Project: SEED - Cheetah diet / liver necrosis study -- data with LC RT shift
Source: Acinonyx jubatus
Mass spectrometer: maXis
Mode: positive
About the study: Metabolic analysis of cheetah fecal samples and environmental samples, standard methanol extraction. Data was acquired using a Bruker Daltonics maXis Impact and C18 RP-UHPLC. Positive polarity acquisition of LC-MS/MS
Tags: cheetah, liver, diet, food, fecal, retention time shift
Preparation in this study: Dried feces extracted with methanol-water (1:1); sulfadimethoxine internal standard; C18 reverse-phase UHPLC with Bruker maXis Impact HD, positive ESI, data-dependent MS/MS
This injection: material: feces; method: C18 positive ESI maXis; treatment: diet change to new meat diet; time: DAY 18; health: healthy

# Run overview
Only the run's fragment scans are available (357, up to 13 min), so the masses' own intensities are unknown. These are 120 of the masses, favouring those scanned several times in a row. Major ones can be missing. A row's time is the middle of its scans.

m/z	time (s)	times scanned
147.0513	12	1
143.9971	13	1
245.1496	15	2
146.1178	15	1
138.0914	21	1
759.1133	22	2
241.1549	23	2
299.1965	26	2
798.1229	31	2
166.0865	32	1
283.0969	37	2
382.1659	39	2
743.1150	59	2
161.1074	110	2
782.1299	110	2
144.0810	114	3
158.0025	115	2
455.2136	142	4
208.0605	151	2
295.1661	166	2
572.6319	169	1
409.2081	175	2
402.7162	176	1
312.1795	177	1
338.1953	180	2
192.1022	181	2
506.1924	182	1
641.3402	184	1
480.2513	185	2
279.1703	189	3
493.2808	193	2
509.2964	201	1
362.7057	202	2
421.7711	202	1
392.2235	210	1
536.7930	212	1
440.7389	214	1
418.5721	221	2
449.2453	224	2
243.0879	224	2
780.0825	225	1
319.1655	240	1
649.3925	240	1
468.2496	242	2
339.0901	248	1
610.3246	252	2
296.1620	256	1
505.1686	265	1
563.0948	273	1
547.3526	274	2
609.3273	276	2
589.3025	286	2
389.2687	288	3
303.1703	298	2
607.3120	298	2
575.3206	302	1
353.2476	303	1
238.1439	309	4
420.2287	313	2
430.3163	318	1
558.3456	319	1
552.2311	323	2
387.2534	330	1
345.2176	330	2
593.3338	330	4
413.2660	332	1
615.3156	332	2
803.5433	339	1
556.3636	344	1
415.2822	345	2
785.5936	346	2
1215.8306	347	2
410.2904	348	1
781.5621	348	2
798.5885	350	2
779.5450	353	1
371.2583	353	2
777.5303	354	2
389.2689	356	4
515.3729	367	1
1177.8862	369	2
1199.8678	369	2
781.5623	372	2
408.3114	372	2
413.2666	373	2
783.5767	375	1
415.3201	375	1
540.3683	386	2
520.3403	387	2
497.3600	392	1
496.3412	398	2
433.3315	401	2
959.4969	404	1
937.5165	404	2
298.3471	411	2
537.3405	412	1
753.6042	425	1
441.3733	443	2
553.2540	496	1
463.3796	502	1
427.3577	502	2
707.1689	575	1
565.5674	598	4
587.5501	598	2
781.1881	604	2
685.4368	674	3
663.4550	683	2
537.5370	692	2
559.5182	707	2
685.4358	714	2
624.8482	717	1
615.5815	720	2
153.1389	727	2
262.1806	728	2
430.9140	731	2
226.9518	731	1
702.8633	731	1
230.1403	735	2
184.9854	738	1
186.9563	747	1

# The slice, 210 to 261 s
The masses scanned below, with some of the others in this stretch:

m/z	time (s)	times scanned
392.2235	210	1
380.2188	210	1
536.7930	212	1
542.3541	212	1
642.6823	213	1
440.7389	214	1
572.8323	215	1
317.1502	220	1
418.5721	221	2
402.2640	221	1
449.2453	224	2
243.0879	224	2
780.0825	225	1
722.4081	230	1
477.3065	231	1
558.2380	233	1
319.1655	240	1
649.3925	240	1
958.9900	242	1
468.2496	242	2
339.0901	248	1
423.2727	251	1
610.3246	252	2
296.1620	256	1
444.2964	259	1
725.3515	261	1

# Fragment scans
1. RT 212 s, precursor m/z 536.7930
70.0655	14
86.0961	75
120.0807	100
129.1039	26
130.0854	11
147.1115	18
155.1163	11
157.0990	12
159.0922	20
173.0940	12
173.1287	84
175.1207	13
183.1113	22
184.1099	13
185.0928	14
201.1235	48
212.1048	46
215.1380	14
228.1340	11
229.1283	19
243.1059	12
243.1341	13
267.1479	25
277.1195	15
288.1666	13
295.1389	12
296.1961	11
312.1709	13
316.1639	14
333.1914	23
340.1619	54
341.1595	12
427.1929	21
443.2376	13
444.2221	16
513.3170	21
Low-mass fragments fit 173.1287 C8H17N2O2+, 159.0922 C10H11N2+, 120.0807 C8H10N+, 86.0961 C5H12N+, 70.0655 C4H8N+.

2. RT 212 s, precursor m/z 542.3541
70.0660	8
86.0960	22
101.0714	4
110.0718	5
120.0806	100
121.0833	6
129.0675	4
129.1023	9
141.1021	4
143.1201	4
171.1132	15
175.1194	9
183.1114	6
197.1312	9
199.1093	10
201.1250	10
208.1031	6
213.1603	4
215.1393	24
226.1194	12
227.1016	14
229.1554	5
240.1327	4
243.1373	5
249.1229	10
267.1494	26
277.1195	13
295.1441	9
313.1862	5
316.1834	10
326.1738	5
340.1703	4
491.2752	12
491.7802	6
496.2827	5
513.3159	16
Tentative composition C26H48N5O7+. This spectrum alone may not be enough to confirm it.
Peak formulas, by exact mass: m/z 70.0660 C4H8N+; m/z 86.0960 C5H12N+; m/z 101.0714 C4H9N2O+; m/z 110.0718 C5H8N3+; m/z 120.0806 C8H10N+; m/z 129.1023 C6H13N2O+; m/z 141.1021 C7H13N2O+; m/z 171.1132 C8H15N2O2+; m/z 175.1194 C6H15N4O2+; m/z 213.1603 C11H21N2O2+; m/z 215.1393 C10H19N2O3+; m/z 226.1194 C10H16N3O3+; m/z 227.1016 C8H13N5O3+•; m/z 229.1554 C11H21N2O3+; m/z 249.1229 C13H17N2O3+; m/z 267.1494 C17H19N2O+; m/z 277.1195 C14H17N2O4+; m/z 295.1441 C18H19N2O2+; m/z 313.1862 C14H25N4O4+; m/z 316.1834 C9H26N5O7+; m/z 513.3159 C24H43N5O7+•

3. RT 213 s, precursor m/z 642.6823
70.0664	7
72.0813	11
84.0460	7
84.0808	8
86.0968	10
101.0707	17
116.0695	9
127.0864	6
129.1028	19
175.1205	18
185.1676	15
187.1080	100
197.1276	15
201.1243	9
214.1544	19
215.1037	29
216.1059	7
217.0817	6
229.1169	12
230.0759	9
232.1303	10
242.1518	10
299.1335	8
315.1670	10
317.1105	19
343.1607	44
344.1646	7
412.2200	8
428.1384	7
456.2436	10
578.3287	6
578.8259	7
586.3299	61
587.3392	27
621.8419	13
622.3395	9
Low-mass fragments fit 129.1028 C6H13N2O+, 127.0864 C6H11N2O+, 101.0707 C4H9N2O+, 86.0968 C5H12N+, 84.0808 C5H10N+, 72.0813 C4H10N+.

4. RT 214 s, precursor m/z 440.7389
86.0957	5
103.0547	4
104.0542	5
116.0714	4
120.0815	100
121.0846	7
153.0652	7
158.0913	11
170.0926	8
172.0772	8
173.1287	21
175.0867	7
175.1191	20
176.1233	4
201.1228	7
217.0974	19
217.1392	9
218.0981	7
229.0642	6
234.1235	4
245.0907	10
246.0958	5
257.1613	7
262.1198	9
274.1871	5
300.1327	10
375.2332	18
Low-mass fragments fit 173.1287 C8H17N2O2+, 170.0926 C7H12N3O2+, 120.0815 C8H10N+.

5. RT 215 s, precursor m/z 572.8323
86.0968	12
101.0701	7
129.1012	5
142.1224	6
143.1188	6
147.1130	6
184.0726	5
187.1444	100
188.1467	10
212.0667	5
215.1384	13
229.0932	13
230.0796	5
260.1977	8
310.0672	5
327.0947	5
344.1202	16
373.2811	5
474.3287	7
Low-mass fragments fit 147.1130 C6H15N2O2+, 86.0968 C5H12N+.

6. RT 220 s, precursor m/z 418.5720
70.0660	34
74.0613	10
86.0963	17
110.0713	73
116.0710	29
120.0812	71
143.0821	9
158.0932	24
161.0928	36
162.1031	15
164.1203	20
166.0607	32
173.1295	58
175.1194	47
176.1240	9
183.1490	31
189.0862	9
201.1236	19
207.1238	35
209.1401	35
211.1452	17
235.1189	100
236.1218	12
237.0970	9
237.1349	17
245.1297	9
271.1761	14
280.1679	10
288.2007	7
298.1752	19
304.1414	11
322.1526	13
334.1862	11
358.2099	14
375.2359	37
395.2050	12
Low-mass fragments fit 166.0607 C7H8N3O2+, 162.1031 C9H12N3+, 161.0928 C6H13N2O3+, 143.0821 C6H11N2O2+, 120.0812 C8H10N+, 116.0710 C5H10NO2+, 110.0713 C5H8N3+, 86.0963 C5H12N+.

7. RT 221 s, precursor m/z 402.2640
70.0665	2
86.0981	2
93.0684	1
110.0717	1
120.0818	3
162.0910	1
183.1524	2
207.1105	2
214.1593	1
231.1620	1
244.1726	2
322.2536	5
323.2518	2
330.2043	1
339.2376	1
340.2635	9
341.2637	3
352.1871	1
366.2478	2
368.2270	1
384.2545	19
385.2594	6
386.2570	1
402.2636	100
Tentative composition C24H36NO4+. A better scan would help confirm this.
Structure candidates for C24H35NO4 [M+H]+, most likely first: Aspochalasin D, CC1=CC2C=C(C)C(C)C3C(CC(C)C)N=C(O)C23C(=O)C=CC(O)C(O)CC1, p=14%; CC(=CC1C=C(C)C(C)C2C(CC(C)C)NC(=O)C12C(=O)CCC=O)CCC=O, p=3%; not listed, p=83%
Peak formulas, by exact mass: m/z 120.0818 C8H10N+; m/z 162.0910 C10H12NO+; m/z 214.1593 C15H20N+ (C9H16O4 lost); m/z 322.2536 C23H32N+ (CH4O4 lost); m/z 340.2635 C23H34NO+ (CH2O3 lost); m/z 384.2545 C24H34NO3+ (H2O lost); m/z 402.2636 C24H36NO4+ precursor

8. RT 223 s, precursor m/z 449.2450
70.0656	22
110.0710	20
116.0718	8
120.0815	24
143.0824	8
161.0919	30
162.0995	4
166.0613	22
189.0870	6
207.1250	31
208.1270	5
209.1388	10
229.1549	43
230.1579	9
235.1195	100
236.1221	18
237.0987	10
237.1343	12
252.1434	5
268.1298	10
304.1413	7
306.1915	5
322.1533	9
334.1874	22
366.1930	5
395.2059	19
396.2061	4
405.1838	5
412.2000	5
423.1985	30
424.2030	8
Probably not a sample metabolite as such: magnesium adduct ion, MgC17H37N4O8+.

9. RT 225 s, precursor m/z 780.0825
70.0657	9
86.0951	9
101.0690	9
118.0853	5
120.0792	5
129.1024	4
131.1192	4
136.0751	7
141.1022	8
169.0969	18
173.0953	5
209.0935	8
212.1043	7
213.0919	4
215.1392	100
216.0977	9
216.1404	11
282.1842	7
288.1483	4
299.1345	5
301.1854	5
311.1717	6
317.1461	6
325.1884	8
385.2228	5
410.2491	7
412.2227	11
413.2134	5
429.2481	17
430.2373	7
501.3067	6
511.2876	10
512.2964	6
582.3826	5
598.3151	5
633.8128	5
Low-mass fragments fit 141.1022 C7H13N2O+, 70.0657 C4H8N+.

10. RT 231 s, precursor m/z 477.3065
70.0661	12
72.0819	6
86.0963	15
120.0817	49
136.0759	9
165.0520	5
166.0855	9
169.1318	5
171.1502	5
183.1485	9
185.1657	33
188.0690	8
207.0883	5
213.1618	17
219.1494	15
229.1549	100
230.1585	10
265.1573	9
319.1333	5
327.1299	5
Low-mass fragments fit 136.0759 C8H10NO+, 86.0963 C5H12N+.

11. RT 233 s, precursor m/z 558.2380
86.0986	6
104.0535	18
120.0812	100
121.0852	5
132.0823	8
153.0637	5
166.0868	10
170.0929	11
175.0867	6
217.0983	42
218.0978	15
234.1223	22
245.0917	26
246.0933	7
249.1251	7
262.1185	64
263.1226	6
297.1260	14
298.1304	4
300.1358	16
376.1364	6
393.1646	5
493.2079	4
Likely CSCCC(NC(=O)C(CC(N)=O)NC(=O)C(N)Cc1ccccc1)C(=O)NC(Cc1ccccc1)C(=O)O or a close isomer (C27H35N5O6S, [M+H]+). Likely class: Polypeptides.
Peak formulas, by exact mass: m/z 104.0535 C4H10NS+; m/z 120.0812 C8H10N+; m/z 166.0868 C9H12NO2+; m/z 170.0929 C7H12N3O2+; m/z 175.0867 C10H11N2O+; m/z 217.0983 C12H13N2O2+; m/z 262.1185 C13H16N3O3+; m/z 376.1364 C23H22NO2S+ (C4H14N4O4 lost); m/z 393.1646 C23H25N2O2S+ (C4H11N3O4 lost); m/z 493.2079 C26H29N4O6+

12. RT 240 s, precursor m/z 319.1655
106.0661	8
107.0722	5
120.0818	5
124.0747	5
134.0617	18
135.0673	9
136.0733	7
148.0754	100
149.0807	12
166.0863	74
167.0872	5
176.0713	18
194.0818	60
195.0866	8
C17H23N2O4+; most likely C17H22N2O4 as [M+H]+. No structure assigned.
Peak formulas, by exact mass: m/z 106.0661 C7H8N+; m/z 120.0818 C8H10N+ (C9H13NO4 lost); m/z 148.0754 C9H10NO+ (C8H13NO3 lost); m/z 166.0863 C9H12NO2+ (C8H11NO2 lost); m/z 176.0713 C10H10NO2+ (C7H13NO2 lost); m/z 194.0818 C10H12NO3+ (C7H11NO lost)

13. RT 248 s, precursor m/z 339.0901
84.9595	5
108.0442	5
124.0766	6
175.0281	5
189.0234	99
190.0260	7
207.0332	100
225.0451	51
Likely siloxane background ion.

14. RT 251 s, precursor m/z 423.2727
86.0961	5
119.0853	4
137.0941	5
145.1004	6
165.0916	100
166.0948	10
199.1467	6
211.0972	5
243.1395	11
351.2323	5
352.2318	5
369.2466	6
Tentative composition C24H39O6+. A better scan would help confirm this.
Peak formulas, by exact mass: m/z 119.0853 C9H11+; m/z 145.1004 C11H13+; m/z 165.0916 C10H13O2+; m/z 211.0972 C11H15O4+; m/z 351.2323 C24H31O2+

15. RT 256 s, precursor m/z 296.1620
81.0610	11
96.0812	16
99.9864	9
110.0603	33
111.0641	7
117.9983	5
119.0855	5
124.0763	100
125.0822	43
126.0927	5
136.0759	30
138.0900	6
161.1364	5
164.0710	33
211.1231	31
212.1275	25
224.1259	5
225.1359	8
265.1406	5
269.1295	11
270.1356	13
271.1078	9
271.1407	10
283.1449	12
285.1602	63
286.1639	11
Low-mass fragments fit 136.0759 C8H10NO+, 124.0763 C7H10NO+, 110.0603 C6H8NO+, 96.0812 C6H10N+.

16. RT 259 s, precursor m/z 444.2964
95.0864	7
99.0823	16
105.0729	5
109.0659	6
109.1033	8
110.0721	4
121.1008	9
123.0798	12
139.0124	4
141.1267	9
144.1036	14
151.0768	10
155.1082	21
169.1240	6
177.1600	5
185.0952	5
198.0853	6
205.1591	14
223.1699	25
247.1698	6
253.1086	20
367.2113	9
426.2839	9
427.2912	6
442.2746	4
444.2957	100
Tentative composition C23H42NO7+. A better scan would help confirm this.

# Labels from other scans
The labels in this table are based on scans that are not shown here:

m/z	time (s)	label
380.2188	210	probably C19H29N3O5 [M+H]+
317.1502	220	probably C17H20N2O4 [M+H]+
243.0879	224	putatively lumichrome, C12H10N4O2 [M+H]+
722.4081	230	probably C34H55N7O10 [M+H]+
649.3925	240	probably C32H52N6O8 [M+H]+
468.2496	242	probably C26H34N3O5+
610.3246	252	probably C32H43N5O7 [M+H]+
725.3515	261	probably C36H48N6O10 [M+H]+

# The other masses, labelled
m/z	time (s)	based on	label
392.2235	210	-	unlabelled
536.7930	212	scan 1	unlabelled
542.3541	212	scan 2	tentatively C26H48N5O7+
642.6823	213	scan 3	unlabelled
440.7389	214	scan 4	unlabelled
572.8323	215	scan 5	unlabelled
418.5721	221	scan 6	unlabelled
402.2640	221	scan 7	tentatively C24H36NO4+
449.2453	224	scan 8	probably a magnesium adduct ion
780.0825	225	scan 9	unlabelled
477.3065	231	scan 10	unlabelled
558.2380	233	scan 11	likely CSCCC(NC(=O)C(CC(N)=O)NC(=O)C(N)Cc1ccccc1)C(=O)NC(Cc1ccccc1)C(=O)O or an isomer, C27H35N5O6S [M+H]+
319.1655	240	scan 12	probably C17H22N2O4 [M+H]+
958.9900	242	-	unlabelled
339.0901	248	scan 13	probably a siloxane background ion
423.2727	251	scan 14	tentatively C24H39O6+
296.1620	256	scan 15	unlabelled
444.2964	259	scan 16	tentatively C23H42NO7+